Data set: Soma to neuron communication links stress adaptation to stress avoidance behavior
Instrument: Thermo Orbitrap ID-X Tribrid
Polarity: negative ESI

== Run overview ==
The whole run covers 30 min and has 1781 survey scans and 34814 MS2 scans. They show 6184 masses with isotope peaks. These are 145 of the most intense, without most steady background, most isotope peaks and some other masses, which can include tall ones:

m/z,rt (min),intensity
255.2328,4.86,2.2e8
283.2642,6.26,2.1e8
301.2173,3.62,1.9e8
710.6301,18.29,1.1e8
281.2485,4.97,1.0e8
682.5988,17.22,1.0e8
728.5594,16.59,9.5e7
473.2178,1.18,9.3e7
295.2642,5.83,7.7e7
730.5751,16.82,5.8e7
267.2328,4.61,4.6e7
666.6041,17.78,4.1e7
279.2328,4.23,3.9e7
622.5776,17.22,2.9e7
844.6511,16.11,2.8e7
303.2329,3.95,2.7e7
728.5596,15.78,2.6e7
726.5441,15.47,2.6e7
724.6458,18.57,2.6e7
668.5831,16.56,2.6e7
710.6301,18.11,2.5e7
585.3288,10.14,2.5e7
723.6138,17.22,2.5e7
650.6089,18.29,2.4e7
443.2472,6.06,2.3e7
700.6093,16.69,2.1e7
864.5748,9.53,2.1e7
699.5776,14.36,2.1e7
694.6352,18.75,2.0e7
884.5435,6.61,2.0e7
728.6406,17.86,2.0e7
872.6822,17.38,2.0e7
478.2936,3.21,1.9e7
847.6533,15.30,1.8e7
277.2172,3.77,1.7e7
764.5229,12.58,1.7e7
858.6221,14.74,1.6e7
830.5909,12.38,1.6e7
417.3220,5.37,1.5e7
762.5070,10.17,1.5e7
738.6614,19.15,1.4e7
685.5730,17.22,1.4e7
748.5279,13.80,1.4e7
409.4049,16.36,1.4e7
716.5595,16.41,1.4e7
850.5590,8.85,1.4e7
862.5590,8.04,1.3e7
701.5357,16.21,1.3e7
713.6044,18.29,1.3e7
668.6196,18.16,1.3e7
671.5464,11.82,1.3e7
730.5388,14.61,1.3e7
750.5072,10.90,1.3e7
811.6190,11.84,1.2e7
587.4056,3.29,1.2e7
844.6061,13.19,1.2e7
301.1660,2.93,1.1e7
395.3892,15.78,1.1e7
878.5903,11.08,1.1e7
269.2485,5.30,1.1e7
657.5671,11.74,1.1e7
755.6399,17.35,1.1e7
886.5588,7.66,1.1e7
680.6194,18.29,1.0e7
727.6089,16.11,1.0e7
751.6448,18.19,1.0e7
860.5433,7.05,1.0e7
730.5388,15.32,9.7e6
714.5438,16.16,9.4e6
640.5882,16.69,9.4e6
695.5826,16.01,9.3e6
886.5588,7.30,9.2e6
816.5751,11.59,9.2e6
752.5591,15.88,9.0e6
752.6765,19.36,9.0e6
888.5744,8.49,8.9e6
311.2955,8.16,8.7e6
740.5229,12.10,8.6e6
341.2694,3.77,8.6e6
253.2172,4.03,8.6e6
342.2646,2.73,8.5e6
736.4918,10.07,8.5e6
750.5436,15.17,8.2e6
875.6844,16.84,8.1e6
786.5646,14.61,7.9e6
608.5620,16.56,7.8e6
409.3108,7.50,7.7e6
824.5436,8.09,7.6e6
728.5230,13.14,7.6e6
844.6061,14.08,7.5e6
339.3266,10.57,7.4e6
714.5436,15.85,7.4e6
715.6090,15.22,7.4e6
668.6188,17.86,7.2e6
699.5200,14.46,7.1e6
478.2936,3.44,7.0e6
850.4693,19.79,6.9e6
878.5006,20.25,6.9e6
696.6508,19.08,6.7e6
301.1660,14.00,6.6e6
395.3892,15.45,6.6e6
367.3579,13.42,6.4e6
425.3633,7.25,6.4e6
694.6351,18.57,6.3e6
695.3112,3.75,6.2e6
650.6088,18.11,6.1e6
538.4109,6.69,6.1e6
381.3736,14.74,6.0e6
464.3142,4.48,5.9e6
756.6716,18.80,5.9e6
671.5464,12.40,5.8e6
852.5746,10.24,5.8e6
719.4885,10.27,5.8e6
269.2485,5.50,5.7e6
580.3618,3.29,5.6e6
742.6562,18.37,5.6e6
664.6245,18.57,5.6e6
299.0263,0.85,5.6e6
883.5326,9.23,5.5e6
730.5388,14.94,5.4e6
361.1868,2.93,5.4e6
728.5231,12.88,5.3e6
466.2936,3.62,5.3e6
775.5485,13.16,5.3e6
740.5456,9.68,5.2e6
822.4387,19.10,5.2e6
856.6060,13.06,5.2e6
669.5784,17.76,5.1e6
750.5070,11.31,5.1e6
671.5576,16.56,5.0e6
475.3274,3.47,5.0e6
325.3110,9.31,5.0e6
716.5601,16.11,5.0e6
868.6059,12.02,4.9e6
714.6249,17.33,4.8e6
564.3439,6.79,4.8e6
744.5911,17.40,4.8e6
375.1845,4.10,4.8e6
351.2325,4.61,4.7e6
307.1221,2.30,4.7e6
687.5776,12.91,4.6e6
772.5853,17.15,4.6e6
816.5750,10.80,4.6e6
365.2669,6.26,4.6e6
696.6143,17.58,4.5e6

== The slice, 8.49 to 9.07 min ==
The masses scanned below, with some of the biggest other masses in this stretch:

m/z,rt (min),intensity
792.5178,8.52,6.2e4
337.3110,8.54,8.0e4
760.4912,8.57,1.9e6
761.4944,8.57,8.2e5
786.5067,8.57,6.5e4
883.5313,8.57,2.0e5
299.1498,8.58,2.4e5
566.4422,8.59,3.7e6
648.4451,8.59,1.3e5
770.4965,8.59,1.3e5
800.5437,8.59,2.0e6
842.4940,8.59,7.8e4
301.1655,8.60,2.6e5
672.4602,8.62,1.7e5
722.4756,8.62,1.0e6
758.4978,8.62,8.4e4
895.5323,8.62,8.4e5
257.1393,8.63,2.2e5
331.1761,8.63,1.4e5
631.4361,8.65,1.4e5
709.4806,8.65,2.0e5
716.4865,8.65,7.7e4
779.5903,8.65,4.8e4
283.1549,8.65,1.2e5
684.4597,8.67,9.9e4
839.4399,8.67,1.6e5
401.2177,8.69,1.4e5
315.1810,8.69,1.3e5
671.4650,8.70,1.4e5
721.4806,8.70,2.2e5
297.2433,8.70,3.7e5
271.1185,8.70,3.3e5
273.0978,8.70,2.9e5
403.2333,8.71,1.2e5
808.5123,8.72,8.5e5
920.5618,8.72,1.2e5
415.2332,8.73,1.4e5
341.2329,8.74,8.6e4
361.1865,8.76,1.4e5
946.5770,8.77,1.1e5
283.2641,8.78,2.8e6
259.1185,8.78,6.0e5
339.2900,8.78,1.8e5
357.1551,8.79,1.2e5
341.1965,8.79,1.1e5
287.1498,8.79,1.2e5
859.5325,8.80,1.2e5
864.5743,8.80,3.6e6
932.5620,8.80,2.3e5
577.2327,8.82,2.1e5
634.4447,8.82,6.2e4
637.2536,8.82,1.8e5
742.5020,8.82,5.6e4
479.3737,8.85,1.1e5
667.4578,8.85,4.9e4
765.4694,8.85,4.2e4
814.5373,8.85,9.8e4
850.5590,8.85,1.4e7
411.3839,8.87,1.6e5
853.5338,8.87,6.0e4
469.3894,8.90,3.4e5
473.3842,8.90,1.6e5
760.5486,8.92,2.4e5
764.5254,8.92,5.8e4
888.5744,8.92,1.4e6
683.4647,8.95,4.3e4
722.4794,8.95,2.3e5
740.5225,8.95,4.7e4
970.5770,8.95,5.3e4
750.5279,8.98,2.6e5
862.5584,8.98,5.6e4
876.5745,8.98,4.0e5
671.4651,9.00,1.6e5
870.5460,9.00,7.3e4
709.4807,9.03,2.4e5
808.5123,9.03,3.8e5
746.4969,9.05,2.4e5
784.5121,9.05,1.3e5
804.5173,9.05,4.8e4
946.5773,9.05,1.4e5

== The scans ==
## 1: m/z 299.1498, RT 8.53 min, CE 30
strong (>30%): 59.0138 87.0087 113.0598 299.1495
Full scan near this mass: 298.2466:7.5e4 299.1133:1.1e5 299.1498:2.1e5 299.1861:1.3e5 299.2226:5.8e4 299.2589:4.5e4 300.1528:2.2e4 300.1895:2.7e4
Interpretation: The ion is C15H23O6-. This ion alone may not settle the call. Confidence 0.94.

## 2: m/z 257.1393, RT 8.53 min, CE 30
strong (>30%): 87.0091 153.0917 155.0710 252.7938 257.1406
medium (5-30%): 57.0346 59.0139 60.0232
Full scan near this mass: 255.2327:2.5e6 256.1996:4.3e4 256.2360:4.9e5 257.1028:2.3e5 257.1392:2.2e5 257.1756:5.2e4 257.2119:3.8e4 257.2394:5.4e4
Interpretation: The ion is C13H21O5-. Confidence 0.97.

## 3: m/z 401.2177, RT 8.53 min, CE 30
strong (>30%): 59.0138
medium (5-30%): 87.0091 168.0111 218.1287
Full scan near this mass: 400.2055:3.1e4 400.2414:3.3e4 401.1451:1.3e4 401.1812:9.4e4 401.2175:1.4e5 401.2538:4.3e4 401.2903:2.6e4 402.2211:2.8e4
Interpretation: The ion is C20H33O8-. Confidence 1.00.

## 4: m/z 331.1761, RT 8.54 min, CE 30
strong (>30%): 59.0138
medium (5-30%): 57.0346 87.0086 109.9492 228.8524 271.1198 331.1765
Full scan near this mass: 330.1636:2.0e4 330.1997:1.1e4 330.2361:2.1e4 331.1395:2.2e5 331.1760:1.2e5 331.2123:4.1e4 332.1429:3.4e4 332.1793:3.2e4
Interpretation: The ion is C16H27O7-. Confidence 0.98.

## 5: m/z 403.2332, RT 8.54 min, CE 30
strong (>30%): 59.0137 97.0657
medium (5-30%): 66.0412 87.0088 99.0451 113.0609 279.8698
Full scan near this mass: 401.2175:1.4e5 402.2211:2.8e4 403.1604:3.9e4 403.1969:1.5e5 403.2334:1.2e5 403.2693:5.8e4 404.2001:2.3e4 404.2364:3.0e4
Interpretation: The ion is C20H35O8-. Confidence 0.98.

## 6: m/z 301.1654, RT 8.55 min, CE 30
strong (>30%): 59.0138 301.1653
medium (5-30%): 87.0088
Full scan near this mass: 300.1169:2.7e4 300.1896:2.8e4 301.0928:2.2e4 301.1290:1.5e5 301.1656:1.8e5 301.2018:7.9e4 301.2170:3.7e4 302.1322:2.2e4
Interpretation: The ion is C15H25O6-. Confidence 1.00.

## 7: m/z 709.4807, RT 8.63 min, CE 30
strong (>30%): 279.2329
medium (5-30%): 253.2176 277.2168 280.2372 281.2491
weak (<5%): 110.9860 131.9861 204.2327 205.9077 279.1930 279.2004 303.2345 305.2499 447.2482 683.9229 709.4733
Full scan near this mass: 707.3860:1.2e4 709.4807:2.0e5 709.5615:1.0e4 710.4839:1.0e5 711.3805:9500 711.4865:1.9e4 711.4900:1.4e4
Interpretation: [M-H]- of *OCC(COP(=O)(O)OC)O* with * = 2 chains, 36:4 in total, C40H71O8P; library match, given at the level the spectrum supports.

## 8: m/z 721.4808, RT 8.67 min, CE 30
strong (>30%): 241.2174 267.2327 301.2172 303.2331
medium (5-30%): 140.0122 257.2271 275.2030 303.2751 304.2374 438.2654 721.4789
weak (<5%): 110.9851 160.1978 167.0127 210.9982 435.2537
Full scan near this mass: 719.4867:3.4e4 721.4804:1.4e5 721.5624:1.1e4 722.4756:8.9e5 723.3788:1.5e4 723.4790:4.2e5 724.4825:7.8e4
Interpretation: C41H70O8P-; most likely C41H71O8P as [M-H]-. No structure assigned. Confidence 0.96.
Chance of each structure for C41H71O8P [M-H]-: CCC=CCC=CCC=CCC=CCCCCCCC(=O)OC(COC(=O)CCCCCCCC=CCCCCCCC)COP(=O)(O)OC, p=0.46; CCC=CCC=CCC=CCC=CCCCCC(=O)OC(COC(=O)CCCCCCCC=CCCCCCCCC)COP(=O)(O)OCC, p=0.03; not listed, p=0.51

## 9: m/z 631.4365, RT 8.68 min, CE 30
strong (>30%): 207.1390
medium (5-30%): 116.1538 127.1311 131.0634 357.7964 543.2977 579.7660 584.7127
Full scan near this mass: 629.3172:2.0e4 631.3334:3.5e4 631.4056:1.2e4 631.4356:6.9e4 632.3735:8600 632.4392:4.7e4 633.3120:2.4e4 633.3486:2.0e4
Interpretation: Tentative formulas, best first: C41H59O5-, score 0.17. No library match.

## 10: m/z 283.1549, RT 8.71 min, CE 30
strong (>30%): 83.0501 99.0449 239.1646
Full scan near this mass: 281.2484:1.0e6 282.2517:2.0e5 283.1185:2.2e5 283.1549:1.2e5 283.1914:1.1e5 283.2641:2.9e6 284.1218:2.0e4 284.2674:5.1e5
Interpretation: The ion is C15H23O5-. Confidence 0.99.

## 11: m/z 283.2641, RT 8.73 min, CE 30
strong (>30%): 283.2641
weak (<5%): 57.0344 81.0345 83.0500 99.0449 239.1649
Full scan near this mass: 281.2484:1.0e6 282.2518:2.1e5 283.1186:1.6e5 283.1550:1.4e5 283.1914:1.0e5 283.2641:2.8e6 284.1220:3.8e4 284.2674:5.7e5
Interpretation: C18H35O2-; most likely C18H36O2 as [M-H]-. No structure assigned. Confidence 0.90.

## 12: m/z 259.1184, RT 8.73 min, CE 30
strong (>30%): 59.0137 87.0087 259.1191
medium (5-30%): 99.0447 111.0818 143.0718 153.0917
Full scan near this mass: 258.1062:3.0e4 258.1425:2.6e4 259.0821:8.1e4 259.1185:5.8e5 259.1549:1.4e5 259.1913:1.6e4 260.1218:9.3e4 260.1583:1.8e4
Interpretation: The ion is C12H19O6-. Confidence 1.00.

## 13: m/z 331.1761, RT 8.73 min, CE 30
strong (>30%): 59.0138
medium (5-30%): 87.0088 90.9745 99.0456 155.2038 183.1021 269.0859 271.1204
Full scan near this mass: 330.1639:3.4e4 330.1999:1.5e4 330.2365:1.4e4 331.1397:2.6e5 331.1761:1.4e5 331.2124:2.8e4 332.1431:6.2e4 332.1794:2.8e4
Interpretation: The ion is C16H27O7-. Confidence 0.98.

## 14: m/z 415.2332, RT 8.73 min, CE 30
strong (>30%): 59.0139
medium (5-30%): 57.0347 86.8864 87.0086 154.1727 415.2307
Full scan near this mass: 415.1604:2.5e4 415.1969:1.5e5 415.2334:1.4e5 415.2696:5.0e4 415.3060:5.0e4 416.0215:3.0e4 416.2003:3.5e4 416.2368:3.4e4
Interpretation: The ion is C21H35O8-. Confidence 0.99.

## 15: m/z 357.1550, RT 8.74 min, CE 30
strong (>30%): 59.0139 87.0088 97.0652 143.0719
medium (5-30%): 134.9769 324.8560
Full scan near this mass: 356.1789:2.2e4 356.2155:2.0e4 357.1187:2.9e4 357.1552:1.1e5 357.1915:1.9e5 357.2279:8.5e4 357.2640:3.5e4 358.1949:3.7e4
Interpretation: The ion is C17H25O8-. Confidence 0.96.

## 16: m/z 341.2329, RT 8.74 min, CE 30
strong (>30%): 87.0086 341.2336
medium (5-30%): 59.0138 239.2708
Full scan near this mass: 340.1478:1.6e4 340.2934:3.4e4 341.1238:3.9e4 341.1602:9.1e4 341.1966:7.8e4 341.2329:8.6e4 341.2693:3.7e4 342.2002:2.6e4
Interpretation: The ion is C19H33O5-. Confidence 0.98.

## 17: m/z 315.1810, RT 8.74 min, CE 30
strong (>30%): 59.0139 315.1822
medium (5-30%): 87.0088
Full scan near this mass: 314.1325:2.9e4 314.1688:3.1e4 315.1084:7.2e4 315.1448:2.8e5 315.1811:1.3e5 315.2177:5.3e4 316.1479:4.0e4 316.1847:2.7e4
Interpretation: The ion is C16H27O6-. Confidence 0.99.

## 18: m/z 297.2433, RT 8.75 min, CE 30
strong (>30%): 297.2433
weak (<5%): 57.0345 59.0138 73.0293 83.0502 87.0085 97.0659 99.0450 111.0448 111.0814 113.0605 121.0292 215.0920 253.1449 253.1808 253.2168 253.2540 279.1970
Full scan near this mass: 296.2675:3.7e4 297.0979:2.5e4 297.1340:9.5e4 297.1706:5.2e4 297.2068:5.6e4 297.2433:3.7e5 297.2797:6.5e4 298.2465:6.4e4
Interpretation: The ion is C18H33O3-. May be an in-source fragment. Confidence 0.99.

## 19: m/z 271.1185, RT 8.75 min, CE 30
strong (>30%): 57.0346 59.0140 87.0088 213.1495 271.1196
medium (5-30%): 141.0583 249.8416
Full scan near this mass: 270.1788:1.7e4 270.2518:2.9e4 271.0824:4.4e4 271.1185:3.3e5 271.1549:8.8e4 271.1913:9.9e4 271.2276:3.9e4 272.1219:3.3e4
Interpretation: The ion is C13H19O6-. Confidence 0.99.

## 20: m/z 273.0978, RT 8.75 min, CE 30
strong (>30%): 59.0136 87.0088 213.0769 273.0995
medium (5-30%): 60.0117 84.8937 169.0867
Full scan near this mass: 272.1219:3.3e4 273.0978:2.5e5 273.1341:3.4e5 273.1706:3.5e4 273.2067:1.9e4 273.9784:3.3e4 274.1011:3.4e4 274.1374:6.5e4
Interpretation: The ion is C12H17O7-. Confidence 0.99.

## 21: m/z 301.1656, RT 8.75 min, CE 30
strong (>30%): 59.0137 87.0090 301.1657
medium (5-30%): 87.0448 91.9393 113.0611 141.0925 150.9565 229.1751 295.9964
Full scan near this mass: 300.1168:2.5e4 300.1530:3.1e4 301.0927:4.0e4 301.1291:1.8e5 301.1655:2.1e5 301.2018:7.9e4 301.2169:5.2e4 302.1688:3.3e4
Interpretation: The ion is C15H25O6-. Confidence 0.99.

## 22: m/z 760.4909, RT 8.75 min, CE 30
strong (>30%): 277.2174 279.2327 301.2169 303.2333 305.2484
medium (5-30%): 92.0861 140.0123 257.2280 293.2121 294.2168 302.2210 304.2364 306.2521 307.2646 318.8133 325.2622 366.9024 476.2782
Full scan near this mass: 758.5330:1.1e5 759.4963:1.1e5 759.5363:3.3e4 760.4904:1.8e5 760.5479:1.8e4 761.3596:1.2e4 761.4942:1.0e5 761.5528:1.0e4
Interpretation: phosphatidylethanolamine; PE 38:7; C43H72NO8P; [M-H]-. Only the total of carbons and double bonds is known.

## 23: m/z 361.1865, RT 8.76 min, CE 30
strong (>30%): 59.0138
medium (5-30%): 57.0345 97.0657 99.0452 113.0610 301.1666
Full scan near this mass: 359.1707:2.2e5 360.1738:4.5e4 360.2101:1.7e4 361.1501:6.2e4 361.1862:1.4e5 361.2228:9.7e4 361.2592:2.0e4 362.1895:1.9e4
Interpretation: The ion is C17H29O8-. Confidence 1.00.

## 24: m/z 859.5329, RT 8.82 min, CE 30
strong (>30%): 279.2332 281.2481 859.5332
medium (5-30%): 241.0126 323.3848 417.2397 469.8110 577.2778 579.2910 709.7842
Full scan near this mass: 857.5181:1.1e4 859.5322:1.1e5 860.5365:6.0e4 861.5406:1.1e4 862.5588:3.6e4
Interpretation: phosphatidylinositol; PI 18:1_18:2; C45H81O13P; [M-H]-. Double-bond positions are not determined.

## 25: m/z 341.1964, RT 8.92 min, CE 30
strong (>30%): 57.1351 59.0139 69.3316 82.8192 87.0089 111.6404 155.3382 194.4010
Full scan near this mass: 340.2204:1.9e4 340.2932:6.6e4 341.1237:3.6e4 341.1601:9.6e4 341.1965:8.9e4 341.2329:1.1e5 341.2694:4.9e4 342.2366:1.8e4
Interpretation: The ion is C18H29O6-. The spectrum may be mixed.

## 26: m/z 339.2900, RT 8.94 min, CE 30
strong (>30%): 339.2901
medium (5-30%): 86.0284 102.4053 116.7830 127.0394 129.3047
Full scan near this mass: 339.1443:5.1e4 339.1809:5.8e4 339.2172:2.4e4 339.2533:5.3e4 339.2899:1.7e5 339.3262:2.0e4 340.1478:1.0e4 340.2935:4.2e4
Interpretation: Best ion formula, uncertain: C21H39O3-. A better scan would help confirm this. The spectrum may be mixed.

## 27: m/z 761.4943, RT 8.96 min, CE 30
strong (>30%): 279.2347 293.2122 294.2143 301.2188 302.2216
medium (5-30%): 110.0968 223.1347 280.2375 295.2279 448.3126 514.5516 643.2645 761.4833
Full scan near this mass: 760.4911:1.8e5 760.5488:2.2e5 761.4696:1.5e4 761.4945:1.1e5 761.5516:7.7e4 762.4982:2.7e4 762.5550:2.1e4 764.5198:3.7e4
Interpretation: The ion is C43H71NO8P-. The selected precursor is its M+1 isotope peak.

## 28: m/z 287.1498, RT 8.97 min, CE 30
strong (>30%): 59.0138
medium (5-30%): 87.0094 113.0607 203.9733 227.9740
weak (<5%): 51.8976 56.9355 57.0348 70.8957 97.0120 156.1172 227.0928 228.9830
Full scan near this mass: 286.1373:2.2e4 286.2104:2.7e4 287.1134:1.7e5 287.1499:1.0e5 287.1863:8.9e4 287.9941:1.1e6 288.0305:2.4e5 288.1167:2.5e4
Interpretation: Best ion formula, uncertain: C14H23O6-. Confidence 0.57. The spectrum may be mixed.

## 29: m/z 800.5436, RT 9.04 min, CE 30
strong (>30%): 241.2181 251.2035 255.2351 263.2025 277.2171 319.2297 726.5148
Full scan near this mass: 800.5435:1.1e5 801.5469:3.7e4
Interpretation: Best ion formula, uncertain: C43H79NO10P-. Confidence 0.89.

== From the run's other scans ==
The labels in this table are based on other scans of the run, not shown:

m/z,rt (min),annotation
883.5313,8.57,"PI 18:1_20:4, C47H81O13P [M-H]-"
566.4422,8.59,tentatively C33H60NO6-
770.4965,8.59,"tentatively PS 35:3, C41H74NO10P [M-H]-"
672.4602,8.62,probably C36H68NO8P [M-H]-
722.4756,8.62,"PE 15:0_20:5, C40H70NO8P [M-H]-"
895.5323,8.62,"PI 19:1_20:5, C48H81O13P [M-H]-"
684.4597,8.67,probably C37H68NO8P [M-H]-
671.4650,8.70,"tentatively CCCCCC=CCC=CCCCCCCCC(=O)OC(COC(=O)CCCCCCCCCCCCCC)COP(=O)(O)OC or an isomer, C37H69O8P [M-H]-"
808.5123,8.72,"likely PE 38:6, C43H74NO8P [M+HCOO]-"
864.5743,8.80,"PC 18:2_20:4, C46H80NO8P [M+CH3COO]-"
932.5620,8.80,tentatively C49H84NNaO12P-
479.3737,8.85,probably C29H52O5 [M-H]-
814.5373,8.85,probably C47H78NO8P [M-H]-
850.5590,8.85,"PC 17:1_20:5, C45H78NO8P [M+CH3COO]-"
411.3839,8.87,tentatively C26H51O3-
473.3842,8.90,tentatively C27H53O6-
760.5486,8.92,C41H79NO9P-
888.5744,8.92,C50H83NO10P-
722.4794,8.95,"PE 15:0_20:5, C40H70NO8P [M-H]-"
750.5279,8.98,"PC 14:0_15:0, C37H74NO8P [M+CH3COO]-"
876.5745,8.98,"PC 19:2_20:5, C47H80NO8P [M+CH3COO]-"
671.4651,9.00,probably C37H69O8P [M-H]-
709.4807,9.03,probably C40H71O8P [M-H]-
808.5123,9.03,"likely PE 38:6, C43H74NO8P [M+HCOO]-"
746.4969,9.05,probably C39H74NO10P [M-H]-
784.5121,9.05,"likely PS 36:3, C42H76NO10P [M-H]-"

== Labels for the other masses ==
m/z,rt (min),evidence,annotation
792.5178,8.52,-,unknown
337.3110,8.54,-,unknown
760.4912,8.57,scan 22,"PE 38:7, C43H72NO8P [M-H]-"
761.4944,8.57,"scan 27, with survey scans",probably an isotope peak of 760.4912
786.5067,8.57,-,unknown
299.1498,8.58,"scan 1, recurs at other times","probably C15H23O6- (perhaps background, or a peak's tail)"
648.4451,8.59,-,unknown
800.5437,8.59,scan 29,tentatively C43H79NO10P-
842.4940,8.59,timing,probably [M-H+CH3COONa]- of the molecule that gives 760.4912 (PE 38:7)
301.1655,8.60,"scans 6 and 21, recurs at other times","C15H25O6- (perhaps background, or a peak's tail)"
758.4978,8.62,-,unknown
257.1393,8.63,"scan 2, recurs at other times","C13H21O5- (perhaps background, or a peak's tail)"
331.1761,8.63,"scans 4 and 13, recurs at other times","C16H27O7- (perhaps background, or a peak's tail)"
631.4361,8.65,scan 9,unknown
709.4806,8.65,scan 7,probably C40H71O8P [M-H]-
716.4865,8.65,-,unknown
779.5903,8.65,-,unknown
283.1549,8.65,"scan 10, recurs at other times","C15H23O5- (perhaps background, or a peak's tail)"
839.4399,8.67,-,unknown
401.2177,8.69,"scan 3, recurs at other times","C20H33O8- (perhaps background, or a peak's tail)"
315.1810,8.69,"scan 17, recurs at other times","C16H27O6- (perhaps background, or a peak's tail)"
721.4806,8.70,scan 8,probably C41H71O8P [M-H]-
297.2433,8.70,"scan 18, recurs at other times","C18H33O3- (perhaps background, or a peak's tail)"
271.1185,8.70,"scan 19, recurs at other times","C13H19O6- (perhaps background, or a peak's tail)"
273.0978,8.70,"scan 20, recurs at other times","C12H17O7- (perhaps background, or a peak's tail)"
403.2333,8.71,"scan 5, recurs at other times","C20H35O8- (perhaps background, or a peak's tail)"
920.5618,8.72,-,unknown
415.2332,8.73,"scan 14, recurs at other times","C21H35O8- (perhaps background, or a peak's tail)"
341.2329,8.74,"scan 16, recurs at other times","C19H33O5- (perhaps background, or a peak's tail)"
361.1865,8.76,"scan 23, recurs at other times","C17H29O8- (perhaps background, or a peak's tail)"
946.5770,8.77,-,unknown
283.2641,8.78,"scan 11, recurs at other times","probably C18H36O2 [M-H]- (perhaps background, or a peak's tail)"
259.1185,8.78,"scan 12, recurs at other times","C12H19O6- (perhaps background, or a peak's tail)"
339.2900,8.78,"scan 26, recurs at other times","tentatively C21H39O3- (the spectrum may be mixed) (perhaps background, or a peak's tail)"
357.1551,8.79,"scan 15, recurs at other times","C17H25O8- (perhaps background, or a peak's tail)"
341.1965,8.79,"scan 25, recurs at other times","probably C18H29O6- (the spectrum may be mixed) (perhaps background, or a peak's tail)"
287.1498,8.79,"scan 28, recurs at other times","tentatively C14H23O6- (the spectrum may be mixed) (perhaps background, or a peak's tail)"
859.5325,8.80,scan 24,"PI 18:1_18:2, C45H81O13P [M-H]-"
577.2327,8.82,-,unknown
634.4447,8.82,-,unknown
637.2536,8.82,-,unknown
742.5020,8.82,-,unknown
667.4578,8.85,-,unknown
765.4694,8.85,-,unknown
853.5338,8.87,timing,probably [M+NO3]- of the molecule that gives 850.5590 (PC 17:1_20:5)
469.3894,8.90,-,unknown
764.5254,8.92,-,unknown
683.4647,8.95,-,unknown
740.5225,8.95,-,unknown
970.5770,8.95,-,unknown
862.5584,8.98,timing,probably [M+HCOO]- of the molecule that gives 876.5745 (PC 19:2_20:5)
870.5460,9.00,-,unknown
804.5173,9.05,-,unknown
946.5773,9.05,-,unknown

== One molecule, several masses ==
- At 8.57 min, 2 masses probably come from one molecule, PE 38:7 (C43H72NO8P): 760.4912 [M-H]- and 842.4940 [M-H+CH3COONa]-.
- At 8.85 min, 2 masses probably come from one molecule, PC 17:1_20:5 (C45H78NO8P): 850.5590 [M+CH3COO]- and 853.5338 [M+NO3]-.
- At 8.98 min, 2 masses probably come from one molecule, PC 19:2_20:5 (C47H80NO8P): 876.5745 [M+CH3COO]- and 862.5584 [M+HCOO]-.